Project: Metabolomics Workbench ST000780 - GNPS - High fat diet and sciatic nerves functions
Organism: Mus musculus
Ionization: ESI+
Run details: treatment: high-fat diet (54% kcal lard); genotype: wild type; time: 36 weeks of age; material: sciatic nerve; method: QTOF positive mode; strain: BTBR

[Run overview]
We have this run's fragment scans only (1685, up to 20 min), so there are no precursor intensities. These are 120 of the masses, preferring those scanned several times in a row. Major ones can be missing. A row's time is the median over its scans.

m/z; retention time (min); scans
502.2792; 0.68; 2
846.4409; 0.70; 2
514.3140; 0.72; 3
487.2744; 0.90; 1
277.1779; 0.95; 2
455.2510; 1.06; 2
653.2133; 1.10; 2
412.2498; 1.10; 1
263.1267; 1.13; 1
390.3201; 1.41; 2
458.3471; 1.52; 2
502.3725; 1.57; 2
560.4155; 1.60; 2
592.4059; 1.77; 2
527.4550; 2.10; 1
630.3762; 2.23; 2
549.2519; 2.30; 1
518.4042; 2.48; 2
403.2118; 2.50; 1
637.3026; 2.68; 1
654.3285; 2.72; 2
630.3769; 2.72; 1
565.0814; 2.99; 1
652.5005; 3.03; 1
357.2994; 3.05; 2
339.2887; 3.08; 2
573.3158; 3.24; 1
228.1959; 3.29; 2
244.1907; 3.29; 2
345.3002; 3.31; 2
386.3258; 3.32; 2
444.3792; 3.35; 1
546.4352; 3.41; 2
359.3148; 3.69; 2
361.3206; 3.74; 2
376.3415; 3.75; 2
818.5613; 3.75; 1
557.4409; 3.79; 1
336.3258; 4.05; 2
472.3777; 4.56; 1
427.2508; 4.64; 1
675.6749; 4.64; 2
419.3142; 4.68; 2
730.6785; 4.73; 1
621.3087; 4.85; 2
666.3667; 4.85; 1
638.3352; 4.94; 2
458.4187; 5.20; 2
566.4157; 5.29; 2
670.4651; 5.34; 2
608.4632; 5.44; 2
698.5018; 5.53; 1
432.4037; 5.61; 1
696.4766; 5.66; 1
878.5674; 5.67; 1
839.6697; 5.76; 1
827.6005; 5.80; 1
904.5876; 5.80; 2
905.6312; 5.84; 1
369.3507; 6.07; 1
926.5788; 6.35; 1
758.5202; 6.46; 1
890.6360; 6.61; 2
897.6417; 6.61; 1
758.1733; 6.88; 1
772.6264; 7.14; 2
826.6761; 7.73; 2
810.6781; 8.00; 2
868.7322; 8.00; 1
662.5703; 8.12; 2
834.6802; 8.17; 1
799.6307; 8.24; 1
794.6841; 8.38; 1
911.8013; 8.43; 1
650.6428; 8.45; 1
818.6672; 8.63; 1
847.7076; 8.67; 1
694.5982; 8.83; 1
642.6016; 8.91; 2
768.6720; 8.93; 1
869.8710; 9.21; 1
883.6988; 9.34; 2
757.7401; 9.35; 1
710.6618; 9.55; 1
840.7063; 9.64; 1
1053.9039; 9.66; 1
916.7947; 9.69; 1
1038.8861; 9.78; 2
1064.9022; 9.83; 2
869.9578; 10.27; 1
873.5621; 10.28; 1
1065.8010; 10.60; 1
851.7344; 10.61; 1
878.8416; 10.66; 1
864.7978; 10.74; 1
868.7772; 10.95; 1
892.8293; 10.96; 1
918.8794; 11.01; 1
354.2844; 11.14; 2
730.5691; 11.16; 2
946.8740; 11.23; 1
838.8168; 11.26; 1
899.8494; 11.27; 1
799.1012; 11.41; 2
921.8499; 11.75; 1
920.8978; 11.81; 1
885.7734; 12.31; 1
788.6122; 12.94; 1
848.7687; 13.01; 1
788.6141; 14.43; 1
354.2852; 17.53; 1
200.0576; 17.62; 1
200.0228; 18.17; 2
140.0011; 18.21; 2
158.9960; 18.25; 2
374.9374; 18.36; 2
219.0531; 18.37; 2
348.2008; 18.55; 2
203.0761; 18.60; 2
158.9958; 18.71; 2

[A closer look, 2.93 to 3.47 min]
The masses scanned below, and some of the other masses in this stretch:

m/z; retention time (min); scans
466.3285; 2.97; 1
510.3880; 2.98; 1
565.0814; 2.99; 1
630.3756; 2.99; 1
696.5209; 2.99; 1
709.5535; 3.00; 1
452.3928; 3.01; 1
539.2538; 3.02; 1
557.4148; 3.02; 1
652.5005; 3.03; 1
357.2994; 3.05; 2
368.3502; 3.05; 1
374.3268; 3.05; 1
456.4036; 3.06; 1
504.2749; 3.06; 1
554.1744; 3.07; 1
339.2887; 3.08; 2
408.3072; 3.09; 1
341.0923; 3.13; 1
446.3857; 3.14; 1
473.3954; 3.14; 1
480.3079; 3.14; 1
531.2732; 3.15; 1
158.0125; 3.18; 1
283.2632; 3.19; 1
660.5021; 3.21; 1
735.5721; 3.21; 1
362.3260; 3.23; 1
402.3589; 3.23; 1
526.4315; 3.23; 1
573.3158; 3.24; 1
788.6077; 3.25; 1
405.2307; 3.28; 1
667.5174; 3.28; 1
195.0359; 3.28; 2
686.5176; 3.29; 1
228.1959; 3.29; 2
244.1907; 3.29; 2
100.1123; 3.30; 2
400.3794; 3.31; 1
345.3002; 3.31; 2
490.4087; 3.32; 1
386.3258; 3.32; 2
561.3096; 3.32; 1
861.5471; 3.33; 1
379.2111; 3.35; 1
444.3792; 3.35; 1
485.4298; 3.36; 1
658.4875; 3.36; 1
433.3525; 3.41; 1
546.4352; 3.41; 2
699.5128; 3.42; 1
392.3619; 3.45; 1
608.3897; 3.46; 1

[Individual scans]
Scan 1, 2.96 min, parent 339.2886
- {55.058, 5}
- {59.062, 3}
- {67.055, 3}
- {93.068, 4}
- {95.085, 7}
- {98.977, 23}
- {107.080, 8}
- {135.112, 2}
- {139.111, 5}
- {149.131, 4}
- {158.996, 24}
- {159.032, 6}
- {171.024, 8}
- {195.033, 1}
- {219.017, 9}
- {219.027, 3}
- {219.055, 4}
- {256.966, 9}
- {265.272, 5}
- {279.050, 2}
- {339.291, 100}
The ion is C21H39O3+. Another ion of the same compound would help confirm this.

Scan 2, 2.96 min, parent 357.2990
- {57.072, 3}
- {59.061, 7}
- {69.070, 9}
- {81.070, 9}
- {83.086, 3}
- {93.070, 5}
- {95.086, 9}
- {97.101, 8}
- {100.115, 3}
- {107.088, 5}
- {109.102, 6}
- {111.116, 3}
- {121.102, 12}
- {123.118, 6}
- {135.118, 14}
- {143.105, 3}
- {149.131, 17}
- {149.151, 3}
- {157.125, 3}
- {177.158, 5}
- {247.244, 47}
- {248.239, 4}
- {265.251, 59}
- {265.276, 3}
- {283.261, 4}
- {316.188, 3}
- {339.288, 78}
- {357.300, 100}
[M+H]+ of MG 18:1, C21H40O4; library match, given at the level the spectrum supports.
Peaks: 81.070: C6H9+ | 83.086: C6H11+ | 93.070: C7H9+ | 95.086: C7H11+ | 97.101: C7H13+ | 109.102: C8H13+ | 111.116: C8H15+ | 121.102: C9H13+ | 135.118: C10H15+ | 247.244: C18H31+ | 265.251: C18H33O+ | 339.288: C21H39O3+ | 357.300: precursor

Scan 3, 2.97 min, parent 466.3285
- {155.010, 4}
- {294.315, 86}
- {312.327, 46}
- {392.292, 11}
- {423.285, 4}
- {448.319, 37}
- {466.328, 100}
Likely formula C23H48NO6P ([M+H]+, ion C23H49NO6P+). (p = 0.98).
Peaks: 155.010: C3H8O5P+ | 294.315: C20H40N+ | 312.327: C20H42NO+ | 392.292: C20H43NO4P+ | 423.285: C21H44O6P+ | 448.319: C23H47NO5P+ | 466.328: precursor

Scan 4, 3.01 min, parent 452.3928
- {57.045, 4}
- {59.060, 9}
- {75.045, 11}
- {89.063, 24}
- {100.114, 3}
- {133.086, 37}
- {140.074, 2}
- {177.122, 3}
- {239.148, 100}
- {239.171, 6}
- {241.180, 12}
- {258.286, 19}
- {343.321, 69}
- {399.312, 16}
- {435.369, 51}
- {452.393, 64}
Likely formula C24H50O6 ([M+NH4]+, ion C24H54NO6+). (p = 0.91).
Peaks: 75.045: C3H7O2+ | 239.148: C10H23O6+ | 241.180: C14H25O3+ | 343.321: C21H43O3+ | 435.369: C24H51O6+ | 452.393: precursor
Ranked candidates for C24H50O6 [M+NH4]+: CCCCCCCCCCCCCCOCCOCCOCCOCCOCCO 0.43 | CCCCCCCCCCCCC(C)OCCOCCOCCOCCOCCO (in silico) 0.05 | something else 0.52

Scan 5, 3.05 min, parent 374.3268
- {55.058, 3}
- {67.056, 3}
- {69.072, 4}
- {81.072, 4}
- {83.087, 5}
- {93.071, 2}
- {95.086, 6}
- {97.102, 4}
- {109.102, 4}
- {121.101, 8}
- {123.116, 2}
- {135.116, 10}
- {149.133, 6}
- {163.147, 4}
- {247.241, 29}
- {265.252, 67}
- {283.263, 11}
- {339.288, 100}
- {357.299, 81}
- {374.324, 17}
Appears at about the same time as scan 2, and together they fit one molecule, C21H40O4, as [M+H]+ there and [M+NH4]+ here. Lipid MG 18:1 (C21H40O4, [M+NH4]+); chains and positions are not fixed. (p = 0.91).
Peaks: 83.087: C6H11+ | 95.086: C7H11+ | 109.102: C8H13+ | 121.101: C9H13+ | 135.116: C10H15+ | 149.133: C11H17+ | 163.147: C12H19+ | 247.241: C18H31+ | 265.252: C18H33O+ | 283.263: C18H35O2+ | 339.288: C21H39O3+ | 357.299: C21H41O4+ | 374.324: precursor

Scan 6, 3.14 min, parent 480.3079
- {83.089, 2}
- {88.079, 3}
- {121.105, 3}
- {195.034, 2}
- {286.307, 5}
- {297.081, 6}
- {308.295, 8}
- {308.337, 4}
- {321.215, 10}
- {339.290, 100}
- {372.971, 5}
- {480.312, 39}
LPE 18:1, C23H46NO7P, [M+H]+; lysophosphatidylethanolamine by its class-specific fragments.
Peaks: 308.295: C20H38NO+ | 339.290: C21H39O3+ | 480.312: precursor

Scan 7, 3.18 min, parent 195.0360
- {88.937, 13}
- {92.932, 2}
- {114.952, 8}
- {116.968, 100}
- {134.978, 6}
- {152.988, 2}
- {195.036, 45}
Reads as inorganic or metal-containing ion. (p = 0.80)

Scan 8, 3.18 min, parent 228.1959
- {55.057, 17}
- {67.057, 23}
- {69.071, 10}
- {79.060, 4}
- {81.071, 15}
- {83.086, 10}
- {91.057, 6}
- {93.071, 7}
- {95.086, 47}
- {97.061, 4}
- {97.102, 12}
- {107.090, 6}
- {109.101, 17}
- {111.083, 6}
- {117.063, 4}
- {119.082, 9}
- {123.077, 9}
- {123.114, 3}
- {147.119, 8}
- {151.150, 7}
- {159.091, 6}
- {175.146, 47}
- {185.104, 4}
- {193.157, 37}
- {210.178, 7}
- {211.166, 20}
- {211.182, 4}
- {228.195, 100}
The ion is C13H26NO2+. A better scan would help confirm this.

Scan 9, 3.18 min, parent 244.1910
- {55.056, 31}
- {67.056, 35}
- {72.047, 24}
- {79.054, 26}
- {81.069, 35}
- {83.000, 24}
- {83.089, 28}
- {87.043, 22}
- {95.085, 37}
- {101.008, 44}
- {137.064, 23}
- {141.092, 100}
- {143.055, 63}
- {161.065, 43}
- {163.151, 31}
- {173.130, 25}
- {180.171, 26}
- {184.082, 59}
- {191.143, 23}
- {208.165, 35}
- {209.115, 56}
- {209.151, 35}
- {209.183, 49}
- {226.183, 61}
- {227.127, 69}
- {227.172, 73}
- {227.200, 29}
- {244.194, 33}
Fragments with one fitting formula: 95.085 C7H11+, 87.043 C4H7O2+.

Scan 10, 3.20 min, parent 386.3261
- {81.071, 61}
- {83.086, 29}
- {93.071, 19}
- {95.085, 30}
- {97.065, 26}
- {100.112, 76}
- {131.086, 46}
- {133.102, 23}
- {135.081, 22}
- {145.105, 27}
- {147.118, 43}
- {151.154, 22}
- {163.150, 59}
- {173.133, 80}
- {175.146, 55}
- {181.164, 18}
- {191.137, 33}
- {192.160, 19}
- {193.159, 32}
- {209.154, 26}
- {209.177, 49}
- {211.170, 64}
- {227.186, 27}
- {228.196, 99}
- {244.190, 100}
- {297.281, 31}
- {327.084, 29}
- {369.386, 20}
Tentative composition C22H44NO4+. A better scan would help confirm this. (p = 0.79).
Peaks: 83.086: C6H11+ | 93.071: C7H9+ | 95.085: C7H11+ | 97.065: C6H9O+ | 100.112: C6H14N+ | 131.086: C10H11+ | 133.102: C10H13+ | 135.081: C9H11O+ | 173.133: C13H17+ | 192.160: C9H22NO3+ | 193.159: C13H21O+ | 209.154: C13H21O2+ | 211.170: C13H23O2+ | 228.196: C13H26NO2+ | 244.190: C13H26NO3+

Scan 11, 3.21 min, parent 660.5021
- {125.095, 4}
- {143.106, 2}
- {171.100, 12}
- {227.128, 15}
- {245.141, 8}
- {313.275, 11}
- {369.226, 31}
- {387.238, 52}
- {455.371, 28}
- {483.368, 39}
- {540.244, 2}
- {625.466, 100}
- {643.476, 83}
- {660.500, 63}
Tentative composition C36H70NO9+.
Peaks: 227.128: C12H19O4+ | 313.275: C19H37O3+ | 387.238: C20H35O7+ | 455.371: C27H51O5+ | 483.368: C28H51O6+ | 625.466: C36H65O8+ | 643.476: C36H67O9+ | 660.500: precursor

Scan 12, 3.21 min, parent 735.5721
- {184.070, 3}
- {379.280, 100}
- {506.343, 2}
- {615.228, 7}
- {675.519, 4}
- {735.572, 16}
The ion is C42H80NaO8+. (p = 0.96).
Peaks: 379.280: C21H40NaO4+ | 735.572: precursor

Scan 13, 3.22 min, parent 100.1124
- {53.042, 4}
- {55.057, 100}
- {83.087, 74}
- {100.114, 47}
The ion is C6H14N+.

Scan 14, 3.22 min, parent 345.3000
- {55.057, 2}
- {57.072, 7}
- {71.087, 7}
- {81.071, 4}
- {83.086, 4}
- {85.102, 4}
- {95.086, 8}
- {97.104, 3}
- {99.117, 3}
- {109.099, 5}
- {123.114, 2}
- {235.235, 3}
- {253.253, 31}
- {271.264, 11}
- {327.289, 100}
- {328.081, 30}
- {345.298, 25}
The ion is C20H41O4+. (p = 1.00).
Peaks: 71.087: C5H11+ | 81.071: C6H9+ | 95.086: C7H11+ | 253.253: C17H33O+ | 271.264: C17H35O2+ | 327.289: C20H39O3+ | 345.298: precursor

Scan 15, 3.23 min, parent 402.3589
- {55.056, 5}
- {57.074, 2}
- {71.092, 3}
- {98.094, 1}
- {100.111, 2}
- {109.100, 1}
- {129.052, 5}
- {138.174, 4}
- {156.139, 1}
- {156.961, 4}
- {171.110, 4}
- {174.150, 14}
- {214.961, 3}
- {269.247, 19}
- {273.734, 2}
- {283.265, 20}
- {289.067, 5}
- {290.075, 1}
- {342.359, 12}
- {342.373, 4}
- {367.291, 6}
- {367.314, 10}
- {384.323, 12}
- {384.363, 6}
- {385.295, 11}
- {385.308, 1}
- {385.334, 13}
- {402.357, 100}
Losses from the precursor: NH3 to 385.334. Fragments with one fitting formula: 174.150 C9H20NO2+, 100.111 C6H14N+.

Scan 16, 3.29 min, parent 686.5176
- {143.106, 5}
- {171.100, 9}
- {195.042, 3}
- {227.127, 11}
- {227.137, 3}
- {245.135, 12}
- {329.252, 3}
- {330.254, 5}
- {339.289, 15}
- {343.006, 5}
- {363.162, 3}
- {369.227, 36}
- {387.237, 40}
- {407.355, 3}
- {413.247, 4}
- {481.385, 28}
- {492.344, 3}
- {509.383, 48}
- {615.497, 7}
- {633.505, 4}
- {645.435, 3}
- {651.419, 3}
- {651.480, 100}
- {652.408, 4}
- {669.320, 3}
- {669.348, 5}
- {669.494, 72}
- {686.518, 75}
Losses from the precursor: NH3 to 669.494, H2O + NH3 to 651.480.

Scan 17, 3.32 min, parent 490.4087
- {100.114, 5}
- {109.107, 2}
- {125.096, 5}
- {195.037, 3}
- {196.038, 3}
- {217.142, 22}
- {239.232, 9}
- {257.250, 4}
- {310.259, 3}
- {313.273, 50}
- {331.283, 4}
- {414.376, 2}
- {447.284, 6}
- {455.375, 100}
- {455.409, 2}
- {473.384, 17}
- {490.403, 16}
Losses from the precursor: NH3 to 473.384, H2O + NH3 to 455.375. Formula candidates: C27H56NO6+, score 0.85. If right, neutral C27H52O6, [M+NH4]+. Under C27H56NO6+: assigned product ions: 473.384 C27H53O6+, 455.375 C27H51O5+, 313.273 C19H37O3+, 125.096 C8H13O+.

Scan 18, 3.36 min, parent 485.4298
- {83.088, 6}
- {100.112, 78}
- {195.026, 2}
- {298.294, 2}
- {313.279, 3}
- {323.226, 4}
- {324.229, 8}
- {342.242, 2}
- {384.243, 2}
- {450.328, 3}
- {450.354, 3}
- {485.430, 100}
Fragments with one fitting formula: 100.112 C6H14N+. Formula candidates: C28H57N2O4+, score 0.14.

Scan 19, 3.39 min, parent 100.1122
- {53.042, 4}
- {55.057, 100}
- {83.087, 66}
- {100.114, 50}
The ion is C6H14N+.

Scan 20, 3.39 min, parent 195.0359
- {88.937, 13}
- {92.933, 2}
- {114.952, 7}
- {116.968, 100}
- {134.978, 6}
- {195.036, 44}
Reads as inorganic or metal-containing ion. (p = 0.80)

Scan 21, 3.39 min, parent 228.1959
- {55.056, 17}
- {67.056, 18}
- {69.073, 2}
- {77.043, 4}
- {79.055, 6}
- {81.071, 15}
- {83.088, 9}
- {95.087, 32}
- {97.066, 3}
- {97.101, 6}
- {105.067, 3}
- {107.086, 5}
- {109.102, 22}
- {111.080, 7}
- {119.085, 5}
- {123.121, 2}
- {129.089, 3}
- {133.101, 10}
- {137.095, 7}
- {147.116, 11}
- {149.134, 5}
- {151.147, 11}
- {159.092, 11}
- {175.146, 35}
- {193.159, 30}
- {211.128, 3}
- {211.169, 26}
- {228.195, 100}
The ion is C13H26NO2+.

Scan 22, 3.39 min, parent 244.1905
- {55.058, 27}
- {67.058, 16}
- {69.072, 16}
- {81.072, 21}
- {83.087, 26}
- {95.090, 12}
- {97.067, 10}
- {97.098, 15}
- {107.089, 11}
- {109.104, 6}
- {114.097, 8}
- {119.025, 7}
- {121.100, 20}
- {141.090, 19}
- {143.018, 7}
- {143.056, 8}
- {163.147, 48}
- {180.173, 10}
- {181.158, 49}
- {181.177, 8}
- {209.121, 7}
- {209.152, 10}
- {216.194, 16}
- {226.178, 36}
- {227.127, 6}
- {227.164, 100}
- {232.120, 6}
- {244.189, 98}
Losses from the precursor: NH3 to 227.164.

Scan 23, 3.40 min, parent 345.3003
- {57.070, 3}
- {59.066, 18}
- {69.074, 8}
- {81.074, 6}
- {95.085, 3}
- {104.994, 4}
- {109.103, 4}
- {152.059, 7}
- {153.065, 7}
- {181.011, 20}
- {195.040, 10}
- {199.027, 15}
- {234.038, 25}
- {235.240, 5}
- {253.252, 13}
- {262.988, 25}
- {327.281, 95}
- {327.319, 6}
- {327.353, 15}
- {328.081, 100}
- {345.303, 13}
Tentative composition C20H41O4+. A better scan would help confirm this. Much of the strong signal is not assigned to this ion.

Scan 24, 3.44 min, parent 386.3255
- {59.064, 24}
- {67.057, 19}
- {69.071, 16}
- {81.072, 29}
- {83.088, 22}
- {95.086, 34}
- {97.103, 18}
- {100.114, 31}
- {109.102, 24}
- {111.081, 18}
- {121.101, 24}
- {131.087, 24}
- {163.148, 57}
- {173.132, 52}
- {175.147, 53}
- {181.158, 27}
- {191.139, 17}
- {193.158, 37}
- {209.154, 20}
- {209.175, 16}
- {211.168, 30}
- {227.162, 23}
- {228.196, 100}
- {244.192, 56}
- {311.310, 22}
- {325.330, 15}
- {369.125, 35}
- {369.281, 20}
Formula candidates: C22H44NO4+, score 0.74. Under C22H44NO4+: assigned product ions: 244.192 C13H26NO3+, 228.196 C13H26NO2+, 211.168 C13H23O2+, 209.154 C13H21O2+, 193.158 C13H21O+, 181.158 C12H21O+, 175.147 C13H19+, 173.132 C13H17+, 163.148 C12H19+, 121.101 C9H13+, 111.081 C7H11O+, 109.102 C8H13+, 95.086 C7H11+, 69.071 C5H9+.

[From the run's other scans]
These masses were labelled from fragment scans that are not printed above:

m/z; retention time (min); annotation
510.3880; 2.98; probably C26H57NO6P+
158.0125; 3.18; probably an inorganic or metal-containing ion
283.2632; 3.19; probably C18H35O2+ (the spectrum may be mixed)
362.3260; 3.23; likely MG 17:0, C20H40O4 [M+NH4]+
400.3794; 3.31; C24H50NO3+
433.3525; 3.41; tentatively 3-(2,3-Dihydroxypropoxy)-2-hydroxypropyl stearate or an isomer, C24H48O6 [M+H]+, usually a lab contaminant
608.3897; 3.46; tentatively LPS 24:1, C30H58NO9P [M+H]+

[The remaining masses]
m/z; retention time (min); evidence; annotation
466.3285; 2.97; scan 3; probably C23H48NO6P [M+H]+
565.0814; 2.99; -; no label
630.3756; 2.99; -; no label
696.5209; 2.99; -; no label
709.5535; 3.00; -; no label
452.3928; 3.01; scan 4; probably C24H50O6 [M+NH4]+, in a PEG-type series, so probably a contaminant
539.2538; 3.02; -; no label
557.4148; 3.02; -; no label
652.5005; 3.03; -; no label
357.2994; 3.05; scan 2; putatively MG 18:1, C21H40O4 [M+H]+
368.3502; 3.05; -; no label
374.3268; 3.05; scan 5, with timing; probably [M+NH4]+ of the molecule that gives 357.2994 (putatively MG 18:1)
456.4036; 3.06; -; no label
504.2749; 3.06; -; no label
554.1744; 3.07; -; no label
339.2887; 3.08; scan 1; probably C21H39O3+
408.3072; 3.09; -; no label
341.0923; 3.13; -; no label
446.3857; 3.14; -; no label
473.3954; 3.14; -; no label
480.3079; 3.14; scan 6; LPE 18:1, C23H46NO7P [M+H]+
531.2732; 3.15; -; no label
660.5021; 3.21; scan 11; tentatively C36H70NO9+
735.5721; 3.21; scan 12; C42H80NaO8+
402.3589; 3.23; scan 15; no label
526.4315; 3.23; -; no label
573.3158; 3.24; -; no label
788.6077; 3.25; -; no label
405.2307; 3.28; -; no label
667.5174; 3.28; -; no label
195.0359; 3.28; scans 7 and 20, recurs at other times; probably an inorganic or metal-containing ion (perhaps background, or a peak's tail)
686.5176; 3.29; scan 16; no label
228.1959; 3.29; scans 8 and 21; probably C13H26NO2+
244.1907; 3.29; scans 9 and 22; no label
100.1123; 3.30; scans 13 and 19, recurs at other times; probably C6H14N+ (perhaps background, or a peak's tail)
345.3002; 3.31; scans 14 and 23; C20H41O4+
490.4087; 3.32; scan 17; no label
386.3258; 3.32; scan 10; tentatively C22H44NO4+
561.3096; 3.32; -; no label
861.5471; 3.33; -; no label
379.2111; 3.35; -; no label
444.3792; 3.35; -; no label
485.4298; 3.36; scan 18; no label
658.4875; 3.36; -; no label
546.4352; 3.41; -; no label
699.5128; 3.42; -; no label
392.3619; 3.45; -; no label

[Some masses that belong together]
- At 3.05 min, 2 masses probably come from one molecule, putatively MG 18:1 (C21H40O4): 357.2994 [M+H]+ and 374.3268 [M+NH4]+.